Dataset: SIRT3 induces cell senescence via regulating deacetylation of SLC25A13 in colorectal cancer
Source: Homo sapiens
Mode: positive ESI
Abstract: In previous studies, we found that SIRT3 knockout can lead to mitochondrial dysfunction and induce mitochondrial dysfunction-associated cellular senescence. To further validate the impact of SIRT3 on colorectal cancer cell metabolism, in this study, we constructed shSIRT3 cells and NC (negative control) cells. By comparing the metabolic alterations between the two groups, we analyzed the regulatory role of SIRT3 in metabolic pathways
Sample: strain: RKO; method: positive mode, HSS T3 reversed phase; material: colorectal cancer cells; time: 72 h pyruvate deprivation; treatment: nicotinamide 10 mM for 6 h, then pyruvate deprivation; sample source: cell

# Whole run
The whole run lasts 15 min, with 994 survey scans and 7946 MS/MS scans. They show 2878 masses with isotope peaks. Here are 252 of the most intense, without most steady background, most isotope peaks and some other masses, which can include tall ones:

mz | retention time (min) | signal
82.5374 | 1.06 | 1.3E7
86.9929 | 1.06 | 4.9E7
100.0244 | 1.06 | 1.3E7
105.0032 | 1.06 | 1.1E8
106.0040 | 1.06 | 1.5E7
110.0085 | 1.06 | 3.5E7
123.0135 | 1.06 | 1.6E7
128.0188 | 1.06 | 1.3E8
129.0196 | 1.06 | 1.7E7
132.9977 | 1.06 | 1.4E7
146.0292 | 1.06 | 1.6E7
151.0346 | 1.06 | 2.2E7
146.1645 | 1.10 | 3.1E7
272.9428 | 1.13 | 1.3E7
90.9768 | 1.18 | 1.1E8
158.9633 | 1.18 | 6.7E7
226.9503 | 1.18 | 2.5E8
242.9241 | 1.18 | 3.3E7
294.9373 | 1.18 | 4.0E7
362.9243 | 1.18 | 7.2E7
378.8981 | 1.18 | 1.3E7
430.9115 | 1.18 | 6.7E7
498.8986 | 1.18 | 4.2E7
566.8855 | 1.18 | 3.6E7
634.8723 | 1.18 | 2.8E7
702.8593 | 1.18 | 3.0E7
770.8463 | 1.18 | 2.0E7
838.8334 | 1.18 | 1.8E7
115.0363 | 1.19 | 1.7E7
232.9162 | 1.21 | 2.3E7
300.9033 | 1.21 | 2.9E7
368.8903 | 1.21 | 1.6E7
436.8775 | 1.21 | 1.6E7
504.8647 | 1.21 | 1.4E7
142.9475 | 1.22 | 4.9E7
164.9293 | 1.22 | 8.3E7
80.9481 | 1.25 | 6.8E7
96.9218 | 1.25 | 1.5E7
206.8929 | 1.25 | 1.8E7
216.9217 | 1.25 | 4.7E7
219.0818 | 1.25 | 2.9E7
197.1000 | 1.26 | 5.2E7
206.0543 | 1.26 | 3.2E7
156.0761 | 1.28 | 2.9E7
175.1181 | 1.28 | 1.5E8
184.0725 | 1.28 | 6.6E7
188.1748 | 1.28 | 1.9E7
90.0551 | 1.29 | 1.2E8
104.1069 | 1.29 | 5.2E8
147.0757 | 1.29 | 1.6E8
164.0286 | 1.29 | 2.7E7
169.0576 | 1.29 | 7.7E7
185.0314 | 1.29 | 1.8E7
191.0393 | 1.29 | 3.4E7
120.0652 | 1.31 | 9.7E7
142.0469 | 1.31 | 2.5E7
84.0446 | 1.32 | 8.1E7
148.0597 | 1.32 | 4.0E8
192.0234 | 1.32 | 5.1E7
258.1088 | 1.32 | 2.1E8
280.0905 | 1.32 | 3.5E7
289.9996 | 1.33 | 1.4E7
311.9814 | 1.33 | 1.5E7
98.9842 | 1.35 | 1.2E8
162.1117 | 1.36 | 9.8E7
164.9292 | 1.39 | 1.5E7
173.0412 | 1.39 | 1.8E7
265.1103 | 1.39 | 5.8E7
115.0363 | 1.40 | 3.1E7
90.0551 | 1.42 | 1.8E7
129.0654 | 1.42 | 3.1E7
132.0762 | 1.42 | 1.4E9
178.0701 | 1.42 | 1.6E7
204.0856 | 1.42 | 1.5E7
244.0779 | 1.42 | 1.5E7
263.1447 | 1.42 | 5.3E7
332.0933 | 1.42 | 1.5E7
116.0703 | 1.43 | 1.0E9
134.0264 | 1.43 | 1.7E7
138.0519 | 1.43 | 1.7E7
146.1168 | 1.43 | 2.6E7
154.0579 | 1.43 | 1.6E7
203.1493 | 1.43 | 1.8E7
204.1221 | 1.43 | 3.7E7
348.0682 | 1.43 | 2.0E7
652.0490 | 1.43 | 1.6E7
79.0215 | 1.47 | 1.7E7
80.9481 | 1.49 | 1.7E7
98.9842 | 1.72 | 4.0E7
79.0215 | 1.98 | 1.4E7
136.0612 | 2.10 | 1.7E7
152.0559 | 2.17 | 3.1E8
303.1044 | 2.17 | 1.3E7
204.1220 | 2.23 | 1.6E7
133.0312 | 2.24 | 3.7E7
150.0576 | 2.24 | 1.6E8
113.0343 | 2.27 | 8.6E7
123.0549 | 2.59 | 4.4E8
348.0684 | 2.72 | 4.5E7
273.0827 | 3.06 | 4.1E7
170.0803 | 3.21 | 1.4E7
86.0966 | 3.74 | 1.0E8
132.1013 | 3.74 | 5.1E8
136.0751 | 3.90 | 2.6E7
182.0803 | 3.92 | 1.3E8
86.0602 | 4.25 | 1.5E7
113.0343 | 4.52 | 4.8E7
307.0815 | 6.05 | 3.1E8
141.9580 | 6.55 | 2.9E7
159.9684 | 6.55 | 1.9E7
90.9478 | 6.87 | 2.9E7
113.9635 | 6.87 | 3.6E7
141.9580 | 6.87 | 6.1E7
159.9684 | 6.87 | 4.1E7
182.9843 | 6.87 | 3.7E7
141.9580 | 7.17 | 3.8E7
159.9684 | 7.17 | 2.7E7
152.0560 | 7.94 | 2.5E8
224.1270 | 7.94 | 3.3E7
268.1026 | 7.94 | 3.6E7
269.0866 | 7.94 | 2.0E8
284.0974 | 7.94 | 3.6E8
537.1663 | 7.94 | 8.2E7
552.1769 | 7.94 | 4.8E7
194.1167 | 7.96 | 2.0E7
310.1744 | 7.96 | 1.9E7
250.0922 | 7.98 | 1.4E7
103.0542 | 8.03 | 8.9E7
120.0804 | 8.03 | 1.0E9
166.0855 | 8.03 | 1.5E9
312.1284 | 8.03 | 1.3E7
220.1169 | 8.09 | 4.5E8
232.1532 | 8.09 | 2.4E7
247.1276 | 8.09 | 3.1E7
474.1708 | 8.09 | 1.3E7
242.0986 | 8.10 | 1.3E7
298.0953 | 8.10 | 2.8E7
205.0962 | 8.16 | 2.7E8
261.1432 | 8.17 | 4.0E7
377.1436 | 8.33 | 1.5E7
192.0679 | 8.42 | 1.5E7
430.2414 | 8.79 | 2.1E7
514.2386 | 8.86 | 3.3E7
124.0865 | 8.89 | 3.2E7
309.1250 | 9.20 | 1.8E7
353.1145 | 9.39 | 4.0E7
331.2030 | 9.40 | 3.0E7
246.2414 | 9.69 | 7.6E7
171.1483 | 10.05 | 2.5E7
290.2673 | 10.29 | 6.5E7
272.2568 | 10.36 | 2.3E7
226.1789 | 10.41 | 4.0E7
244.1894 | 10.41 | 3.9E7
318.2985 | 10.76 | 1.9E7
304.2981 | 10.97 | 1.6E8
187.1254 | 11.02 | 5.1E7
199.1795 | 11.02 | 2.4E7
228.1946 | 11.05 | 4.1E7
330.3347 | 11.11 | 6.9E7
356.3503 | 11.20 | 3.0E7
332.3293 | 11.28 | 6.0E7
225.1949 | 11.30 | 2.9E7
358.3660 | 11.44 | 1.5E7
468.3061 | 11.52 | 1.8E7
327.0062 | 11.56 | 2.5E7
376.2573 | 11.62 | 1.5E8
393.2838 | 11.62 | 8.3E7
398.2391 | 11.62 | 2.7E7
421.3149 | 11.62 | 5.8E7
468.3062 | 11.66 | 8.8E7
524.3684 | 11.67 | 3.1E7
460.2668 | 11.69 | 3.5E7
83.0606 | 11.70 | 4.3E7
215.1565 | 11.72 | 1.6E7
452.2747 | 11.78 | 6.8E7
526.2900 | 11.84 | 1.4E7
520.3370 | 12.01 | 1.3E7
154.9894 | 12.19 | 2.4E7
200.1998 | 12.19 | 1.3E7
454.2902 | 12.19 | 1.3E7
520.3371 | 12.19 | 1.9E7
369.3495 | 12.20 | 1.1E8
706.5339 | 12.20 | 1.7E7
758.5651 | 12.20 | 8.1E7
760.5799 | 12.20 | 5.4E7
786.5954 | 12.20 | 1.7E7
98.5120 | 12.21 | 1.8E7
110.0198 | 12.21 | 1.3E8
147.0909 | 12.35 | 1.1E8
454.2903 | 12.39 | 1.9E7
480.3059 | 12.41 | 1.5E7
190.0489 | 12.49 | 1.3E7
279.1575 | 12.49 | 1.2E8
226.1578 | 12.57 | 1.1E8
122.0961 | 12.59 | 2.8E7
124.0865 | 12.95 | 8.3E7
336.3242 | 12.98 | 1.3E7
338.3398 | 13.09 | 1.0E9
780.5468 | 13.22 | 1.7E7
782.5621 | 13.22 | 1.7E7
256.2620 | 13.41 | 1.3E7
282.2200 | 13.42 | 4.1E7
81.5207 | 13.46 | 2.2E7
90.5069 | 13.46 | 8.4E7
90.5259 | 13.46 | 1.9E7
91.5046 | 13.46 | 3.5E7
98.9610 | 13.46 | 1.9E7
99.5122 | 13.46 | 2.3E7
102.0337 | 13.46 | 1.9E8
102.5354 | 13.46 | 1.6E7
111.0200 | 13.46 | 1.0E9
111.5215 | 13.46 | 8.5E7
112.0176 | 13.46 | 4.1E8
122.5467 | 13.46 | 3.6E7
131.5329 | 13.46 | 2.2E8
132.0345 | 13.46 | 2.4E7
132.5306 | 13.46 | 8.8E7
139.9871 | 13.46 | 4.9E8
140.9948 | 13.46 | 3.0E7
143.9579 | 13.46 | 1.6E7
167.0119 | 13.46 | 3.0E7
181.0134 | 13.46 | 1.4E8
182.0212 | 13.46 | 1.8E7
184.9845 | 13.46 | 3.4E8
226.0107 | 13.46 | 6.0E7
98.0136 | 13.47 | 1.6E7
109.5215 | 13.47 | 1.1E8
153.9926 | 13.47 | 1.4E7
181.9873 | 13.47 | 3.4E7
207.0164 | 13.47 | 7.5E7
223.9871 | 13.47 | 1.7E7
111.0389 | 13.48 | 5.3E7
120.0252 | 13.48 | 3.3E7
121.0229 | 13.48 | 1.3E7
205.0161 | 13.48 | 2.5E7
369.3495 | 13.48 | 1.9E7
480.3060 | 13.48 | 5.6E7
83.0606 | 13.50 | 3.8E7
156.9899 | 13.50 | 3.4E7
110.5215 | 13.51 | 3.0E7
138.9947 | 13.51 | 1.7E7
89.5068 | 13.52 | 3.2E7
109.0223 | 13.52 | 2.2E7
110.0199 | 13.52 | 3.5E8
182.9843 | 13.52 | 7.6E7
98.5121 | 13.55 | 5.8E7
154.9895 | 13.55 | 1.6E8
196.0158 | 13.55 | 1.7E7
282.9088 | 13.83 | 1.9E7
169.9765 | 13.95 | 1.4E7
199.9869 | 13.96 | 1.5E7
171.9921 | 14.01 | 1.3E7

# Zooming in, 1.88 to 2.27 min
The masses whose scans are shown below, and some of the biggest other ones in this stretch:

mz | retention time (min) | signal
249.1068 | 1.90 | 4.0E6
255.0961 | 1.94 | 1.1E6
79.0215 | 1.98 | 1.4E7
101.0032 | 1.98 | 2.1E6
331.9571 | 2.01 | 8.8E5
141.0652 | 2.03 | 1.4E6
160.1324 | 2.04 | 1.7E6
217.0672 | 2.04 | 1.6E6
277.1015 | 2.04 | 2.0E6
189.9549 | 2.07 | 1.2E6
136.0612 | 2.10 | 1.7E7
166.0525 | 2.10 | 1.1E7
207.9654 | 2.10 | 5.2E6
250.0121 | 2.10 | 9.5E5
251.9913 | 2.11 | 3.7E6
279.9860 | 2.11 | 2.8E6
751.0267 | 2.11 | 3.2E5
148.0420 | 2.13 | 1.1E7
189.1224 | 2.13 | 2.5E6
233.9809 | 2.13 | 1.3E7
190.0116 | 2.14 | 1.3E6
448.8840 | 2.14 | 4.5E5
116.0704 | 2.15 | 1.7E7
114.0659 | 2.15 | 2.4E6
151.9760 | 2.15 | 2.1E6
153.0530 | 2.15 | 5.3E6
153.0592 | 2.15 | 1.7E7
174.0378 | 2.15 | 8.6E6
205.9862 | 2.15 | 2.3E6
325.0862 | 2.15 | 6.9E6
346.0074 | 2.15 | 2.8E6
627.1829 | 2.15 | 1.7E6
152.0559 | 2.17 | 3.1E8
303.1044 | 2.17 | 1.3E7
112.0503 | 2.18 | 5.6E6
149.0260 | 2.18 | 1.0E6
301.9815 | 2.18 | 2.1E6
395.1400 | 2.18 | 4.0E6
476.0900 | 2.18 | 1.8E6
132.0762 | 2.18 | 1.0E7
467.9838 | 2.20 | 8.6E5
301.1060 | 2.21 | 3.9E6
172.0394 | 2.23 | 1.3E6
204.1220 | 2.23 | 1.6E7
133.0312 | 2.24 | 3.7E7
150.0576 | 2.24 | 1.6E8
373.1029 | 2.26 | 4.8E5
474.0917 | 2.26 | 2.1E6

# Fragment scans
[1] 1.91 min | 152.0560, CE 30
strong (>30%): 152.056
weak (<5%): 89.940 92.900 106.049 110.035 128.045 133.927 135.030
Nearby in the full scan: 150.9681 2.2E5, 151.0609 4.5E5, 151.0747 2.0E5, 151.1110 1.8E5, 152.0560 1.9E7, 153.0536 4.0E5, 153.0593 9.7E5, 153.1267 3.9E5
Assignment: Composition C5H6N5O+; not identified further. (p = 1.00). Likely class: Imidazopyrimidines.
Peak assignments:
  152.056: precursor
  135.030: C5H3N4O+ (NH3 lost)
  110.035: C4H4N3O+ (CH2N2 lost)

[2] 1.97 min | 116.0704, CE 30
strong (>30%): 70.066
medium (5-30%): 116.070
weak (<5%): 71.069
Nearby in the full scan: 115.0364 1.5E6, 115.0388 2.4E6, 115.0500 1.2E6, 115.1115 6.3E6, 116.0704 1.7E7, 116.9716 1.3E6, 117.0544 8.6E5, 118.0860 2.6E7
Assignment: Composition C5H10NO2+; not identified further. (p = 0.92). Likely class: Carboxylic acids and derivatives. Possibly formed in the source.
Peak assignments:
  116.070: precursor
  70.066: C4H8N+ (CH2O2 lost)

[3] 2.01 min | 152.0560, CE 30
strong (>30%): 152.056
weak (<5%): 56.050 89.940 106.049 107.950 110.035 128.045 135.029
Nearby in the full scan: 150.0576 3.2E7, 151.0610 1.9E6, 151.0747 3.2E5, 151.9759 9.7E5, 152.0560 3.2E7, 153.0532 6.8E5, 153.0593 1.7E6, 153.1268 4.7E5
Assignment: Composition C5H6N5O+; not identified further. (p = 1.00). Likely class: Imidazopyrimidines.
Peak assignments:
  152.056: precursor
  135.029: C5H3N4O+ (NH3 lost)
  110.035: C4H4N3O+ (CH2N2 lost)
  56.050: C3H6N+ (C2N4O lost)

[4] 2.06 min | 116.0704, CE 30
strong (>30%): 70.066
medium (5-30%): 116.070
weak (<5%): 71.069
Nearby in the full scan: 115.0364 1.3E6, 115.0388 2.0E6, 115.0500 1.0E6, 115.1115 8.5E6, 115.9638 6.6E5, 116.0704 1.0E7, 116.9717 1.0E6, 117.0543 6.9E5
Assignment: Composition C5H10NO2+; not identified further. (p = 0.99). Likely class: Carboxylic acids and derivatives.
Ranked candidates for C5H9NO2 [M+H]+:
  Proline, O=C(O)C1CCCN1 (32%)
  2-amino-3-methylbut-3-enoic acid, C=C(C)C(N)C(=O)O (5%)
  something else (63%)
Peak assignments:
  116.070: precursor
  70.066: C4H8N+ (CH2O2 lost)

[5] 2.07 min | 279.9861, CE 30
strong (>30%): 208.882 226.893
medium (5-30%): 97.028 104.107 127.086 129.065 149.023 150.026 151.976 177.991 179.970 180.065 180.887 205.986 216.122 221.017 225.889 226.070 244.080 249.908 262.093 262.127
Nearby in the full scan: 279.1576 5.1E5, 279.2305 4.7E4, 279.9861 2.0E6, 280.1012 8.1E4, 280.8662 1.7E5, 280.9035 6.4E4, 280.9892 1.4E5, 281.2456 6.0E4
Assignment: Low-mass fragments fit 97.028 C5H5O2+.

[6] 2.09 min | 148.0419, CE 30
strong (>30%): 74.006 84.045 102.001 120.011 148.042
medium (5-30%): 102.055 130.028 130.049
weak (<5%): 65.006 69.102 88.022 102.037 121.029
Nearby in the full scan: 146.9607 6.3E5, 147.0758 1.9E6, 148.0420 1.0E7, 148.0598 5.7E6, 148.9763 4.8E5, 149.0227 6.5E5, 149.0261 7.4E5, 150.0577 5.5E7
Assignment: Composition C5H10NO2S+; not identified further. (p = 0.94). Likely class: Carboxylic acids and derivatives.
Peak assignments:
  148.042: precursor
  120.011: C3H6NO2S+ (C2H4 lost)
  102.055: C4H8NO2+ (CH2S lost)
  102.037: C4H8NS+ (CH2O2 lost)
  102.001: C3H4NOS+ (C2H6O lost)
  84.045: C4H6NO+ (CH4OS lost)
  74.006: C2H4NS+ (C3H6O2 lost)

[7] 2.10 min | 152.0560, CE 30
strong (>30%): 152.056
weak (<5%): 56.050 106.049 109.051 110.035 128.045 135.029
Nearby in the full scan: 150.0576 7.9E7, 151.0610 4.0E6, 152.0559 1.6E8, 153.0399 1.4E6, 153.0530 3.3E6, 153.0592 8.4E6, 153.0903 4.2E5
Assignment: Composition C5H6N5O+; not identified further. (p = 1.00). Likely class: Imidazopyrimidines.
Peak assignments:
  152.056: precursor
  135.029: C5H3N4O+ (NH3 lost)
  110.035: C4H4N3O+ (CH2N2 lost)
  109.051: C4H5N4+ (HNCO lost)
  56.050: C3H6N+ (C2N4O lost)

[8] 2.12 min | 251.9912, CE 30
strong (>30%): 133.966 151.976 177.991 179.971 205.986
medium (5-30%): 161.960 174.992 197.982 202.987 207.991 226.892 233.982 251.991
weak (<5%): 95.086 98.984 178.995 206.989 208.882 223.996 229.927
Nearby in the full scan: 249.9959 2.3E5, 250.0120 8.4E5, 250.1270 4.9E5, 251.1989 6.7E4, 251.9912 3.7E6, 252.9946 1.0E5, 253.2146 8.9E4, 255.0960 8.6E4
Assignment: Likely inorganic or metal-containing ion. (p = 0.80)

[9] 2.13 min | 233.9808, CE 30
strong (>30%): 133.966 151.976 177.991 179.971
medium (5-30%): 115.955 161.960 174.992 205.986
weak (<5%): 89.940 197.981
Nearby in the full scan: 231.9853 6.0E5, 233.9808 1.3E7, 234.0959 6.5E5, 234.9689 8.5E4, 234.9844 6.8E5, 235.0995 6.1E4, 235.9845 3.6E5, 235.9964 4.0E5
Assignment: Probably not a sample metabolite as such: iron adduct ion, FeC6H10O6+. (p = 0.85)

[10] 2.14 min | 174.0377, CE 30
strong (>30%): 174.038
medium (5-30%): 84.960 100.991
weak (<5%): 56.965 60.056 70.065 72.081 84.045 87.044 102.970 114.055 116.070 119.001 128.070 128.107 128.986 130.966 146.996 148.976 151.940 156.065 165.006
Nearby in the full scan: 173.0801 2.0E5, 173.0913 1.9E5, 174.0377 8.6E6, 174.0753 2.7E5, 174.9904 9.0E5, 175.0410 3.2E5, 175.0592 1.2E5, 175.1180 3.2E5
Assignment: This mass peaks at the same time as that of scan 1, and together they fit one molecule, C5H5N5O, as [M+H]+ there and [M+Na]+ here. That would make the ion C5H5N5NaO+.

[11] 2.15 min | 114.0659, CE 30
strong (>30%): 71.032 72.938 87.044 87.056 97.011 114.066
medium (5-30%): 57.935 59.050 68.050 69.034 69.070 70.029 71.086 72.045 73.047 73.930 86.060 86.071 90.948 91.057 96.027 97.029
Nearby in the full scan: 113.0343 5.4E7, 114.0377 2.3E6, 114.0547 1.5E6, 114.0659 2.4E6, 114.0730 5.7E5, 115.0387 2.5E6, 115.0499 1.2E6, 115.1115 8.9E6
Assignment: Best ion formula, uncertain: C4H8N3O+. The spectrum may be mixed.

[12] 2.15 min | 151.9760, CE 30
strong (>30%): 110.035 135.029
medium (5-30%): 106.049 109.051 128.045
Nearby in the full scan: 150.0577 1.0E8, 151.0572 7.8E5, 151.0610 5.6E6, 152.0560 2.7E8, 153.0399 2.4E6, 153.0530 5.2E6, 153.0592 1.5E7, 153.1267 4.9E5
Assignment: No annotation. The spectrum may be mixed.

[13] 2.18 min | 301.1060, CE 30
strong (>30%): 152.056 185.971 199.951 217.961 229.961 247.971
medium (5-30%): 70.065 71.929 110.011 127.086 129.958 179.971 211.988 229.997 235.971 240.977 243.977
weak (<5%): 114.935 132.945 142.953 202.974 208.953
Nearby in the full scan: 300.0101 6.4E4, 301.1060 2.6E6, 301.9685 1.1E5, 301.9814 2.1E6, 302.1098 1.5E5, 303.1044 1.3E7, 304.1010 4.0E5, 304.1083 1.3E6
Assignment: Low-mass fragments fit 127.086 C6H11N2O+, 70.065 C4H8N+.

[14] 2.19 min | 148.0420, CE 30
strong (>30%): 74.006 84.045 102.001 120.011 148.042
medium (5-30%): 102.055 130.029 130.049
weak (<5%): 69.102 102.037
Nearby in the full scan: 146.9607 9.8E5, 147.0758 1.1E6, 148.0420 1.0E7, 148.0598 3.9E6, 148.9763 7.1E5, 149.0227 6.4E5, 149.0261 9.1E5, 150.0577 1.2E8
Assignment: Composition C5H10NO2S+; not identified further. (p = 0.94). Likely class: Carboxylic acids and derivatives.
Peak assignments:
  148.042: precursor
  120.011: C3H6NO2S+ (C2H4 lost)
  102.055: C4H8NO2+ (CH2S lost)
  102.037: C4H8NS+ (CH2O2 lost)
  102.001: C3H4NOS+ (C2H6O lost)
  84.045: C4H6NO+ (CH4OS lost)
  74.006: C2H4NS+ (C3H6O2 lost)

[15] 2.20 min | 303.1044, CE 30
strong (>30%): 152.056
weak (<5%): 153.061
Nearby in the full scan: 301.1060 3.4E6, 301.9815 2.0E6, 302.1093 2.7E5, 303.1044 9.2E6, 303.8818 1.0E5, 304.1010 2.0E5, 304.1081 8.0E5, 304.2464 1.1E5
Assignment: This mass peaks at the same time as that of scan 1, and the two masses fit one molecule, C5H5N5O, as [M+H]+ there and [2M+H]+ here. [2M+H]+ of C5H5N5O, probably guanine, Nc1nc(O)c2[nH]cnc2n1. (p = 0.82). Likely class: Imidazopyrimidines. This ion alone may not settle the call.
Peak assignments:
  152.056: C5H6N5O+ (C5H5N5O lost)

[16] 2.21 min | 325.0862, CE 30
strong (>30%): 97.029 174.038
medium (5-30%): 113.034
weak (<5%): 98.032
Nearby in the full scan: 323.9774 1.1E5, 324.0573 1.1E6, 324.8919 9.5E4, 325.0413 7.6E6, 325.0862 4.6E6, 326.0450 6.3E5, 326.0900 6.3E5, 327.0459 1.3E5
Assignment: Elutes with scan 15, and the two masses fit one molecule, C5H5N5O, as [2M+H]+ there and [2M+Na]+ here. That would make the ion C10H10N10NaO2+.
Ranked candidates for C5H5N5O [2M+Na]+:
  guanine, Nc1nc(O)c2[nH]cnc2n1 (18%)
  Isoguanine, Nc1nc(=O)[nH]c2nc[nH]c12 (5%)
  something else (77%)
Peak assignments:
  174.038: C5H5N5NaO+ (C5H5N5O lost)
  113.034: C4H5N2O2+

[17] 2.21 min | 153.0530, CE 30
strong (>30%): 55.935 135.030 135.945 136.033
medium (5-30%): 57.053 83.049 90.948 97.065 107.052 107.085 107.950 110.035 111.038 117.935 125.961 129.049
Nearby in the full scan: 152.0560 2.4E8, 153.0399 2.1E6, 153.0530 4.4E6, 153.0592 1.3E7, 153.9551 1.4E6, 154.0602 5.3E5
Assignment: Low-mass fragments fit 110.035 C4H4N3O+, 97.065 C6H9O+, 83.049 C5H7O+. The spectrum may be mixed.

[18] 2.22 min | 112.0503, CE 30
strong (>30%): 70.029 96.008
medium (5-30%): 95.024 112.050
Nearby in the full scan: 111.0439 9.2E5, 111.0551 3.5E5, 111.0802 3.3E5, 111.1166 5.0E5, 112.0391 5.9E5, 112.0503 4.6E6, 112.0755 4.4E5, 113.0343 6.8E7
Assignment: [M+H]+ of C4H5N3O, probably Isocytosine, Nc1nc(=O)cc[nH]1. (p = 0.72). Likely class: Diazines.
Ranked candidates for C4H5N3O [M+H]+:
  Isocytosine, Nc1nc(=O)cc[nH]1 (72%)
  4-amino-5H-pyrimidin-2-one, NC1=NC(=O)N=CC1 (8%)
  something else (20%)
Peak assignments:
  112.050: precursor
  95.024: C4H3N2O+ (NH3 lost)
  70.029: C3H4NO+ (CH2N2 lost)

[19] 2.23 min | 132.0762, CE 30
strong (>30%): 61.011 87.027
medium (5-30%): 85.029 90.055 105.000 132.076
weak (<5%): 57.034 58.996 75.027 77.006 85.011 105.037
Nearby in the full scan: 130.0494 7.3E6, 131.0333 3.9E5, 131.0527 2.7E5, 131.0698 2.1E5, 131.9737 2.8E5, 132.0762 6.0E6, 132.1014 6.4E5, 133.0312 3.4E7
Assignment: Composition C4H10N3O2+; not identified further. Some main peaks are unassigned, so the spectrum may be mixed.

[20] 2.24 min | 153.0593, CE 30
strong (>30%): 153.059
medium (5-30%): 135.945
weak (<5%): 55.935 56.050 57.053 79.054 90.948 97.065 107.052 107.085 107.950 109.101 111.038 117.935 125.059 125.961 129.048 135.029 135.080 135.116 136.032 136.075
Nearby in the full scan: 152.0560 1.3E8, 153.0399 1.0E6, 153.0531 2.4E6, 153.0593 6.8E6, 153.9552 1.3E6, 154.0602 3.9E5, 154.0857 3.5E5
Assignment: Composition C5H6N5O+; not identified further. The selected precursor is its M+1 isotope peak.

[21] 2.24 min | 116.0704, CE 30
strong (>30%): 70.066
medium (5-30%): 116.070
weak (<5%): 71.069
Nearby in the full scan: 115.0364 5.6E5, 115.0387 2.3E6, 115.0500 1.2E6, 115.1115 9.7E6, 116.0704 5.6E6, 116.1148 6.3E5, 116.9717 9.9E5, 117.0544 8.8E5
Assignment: Proline, O=C(O)C1CCCN1; C5H9NO2, [M+H]+. No standard was run. (p = 0.91). Likely class: Carboxylic acids and derivatives.
Ranked candidates for C5H9NO2 [M+H]+:
  Proline, O=C(O)C1CCCN1 (91%)
  something else (9%)
Peak assignments:
  116.070: precursor
  70.066: C4H8N+ pyrrolinium (proline/pyrrolidine immonium)

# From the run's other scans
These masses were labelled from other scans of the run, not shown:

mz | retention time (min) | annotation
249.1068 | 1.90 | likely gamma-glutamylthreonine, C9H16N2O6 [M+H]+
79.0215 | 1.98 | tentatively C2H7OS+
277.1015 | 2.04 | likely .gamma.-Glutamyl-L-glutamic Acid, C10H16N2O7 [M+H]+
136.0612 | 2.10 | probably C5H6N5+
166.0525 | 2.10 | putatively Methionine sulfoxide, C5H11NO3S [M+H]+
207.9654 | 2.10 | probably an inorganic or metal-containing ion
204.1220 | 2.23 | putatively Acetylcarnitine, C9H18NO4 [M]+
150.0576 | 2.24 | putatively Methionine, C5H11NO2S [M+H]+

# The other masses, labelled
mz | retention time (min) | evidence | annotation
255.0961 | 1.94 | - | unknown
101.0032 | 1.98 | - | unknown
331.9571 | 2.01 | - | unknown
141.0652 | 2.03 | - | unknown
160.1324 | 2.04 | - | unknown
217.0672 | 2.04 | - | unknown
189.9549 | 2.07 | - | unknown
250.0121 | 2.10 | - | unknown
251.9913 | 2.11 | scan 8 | probably an inorganic or metal-containing ion
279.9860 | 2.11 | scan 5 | unknown
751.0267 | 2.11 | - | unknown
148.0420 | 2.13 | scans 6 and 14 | C5H10NO2S+
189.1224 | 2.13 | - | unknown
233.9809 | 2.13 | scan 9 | probably an iron adduct ion
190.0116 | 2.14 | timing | probably [M+K]+ of the molecule that gives 303.1044 (likely guanine)
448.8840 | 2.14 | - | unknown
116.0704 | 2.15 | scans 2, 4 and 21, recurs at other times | Proline, C5H9NO2 [M+H]+ (perhaps background, or a peak's tail)
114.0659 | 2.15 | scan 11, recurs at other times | tentatively C4H8N3O+ (the spectrum may be mixed) (perhaps background, or a peak's tail)
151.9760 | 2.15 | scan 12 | unknown
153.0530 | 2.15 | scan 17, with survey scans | probably an isotope peak of 152.0559
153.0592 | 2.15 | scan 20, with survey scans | probably an isotope peak of 150.0576
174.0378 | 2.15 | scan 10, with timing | probably [M+Na]+ of the molecule that gives 303.1044 (likely guanine)
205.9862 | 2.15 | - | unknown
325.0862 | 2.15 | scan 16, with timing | probably [2M+Na]+ of the molecule that gives 303.1044 (likely guanine)
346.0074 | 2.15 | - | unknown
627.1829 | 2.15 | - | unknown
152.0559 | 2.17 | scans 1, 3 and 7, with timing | probably [M+H]+ of the molecule that gives 303.1044 (likely guanine)
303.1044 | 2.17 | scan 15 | likely guanine, C5H5N5O [2M+H]+
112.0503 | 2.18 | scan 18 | likely Isocytosine, C4H5N3O [M+H]+
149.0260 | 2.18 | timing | probably [M+H-NH3]+ of the molecule that gives 166.0525 (putatively Methionine sulfoxide)
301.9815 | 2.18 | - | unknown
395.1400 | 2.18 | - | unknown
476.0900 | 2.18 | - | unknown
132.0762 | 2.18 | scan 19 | probably C4H10N3O2+ (the spectrum may be mixed)
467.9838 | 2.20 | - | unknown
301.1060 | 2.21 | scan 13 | unknown
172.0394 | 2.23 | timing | probably [M+Na]+ of the molecule that gives 150.0576 (putatively Methionine)
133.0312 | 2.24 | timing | probably [M+H-NH3]+ of the molecule that gives 150.0576 (putatively Methionine)
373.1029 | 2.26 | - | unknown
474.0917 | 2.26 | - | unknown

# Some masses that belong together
- At 2.10 min, 2 masses probably come from one molecule, putatively Methionine sulfoxide (C5H11NO3S): 166.0525 [M+H]+ and 149.0260 [M+H-NH3]+.
- At 2.17 min, 5 masses probably come from one molecule, likely guanine (C5H5N5O): 303.1044 [2M+H]+, 152.0559 [M+H]+, 174.0378 [M+Na]+, 190.0116 [M+K]+ and 325.0862 [2M+Na]+.
- At 2.24 min, 3 masses probably come from one molecule, putatively Methionine (C5H11NO2S): 150.0576 [M+H]+, 172.0394 [M+Na]+ and 133.0312 [M+H-NH3]+.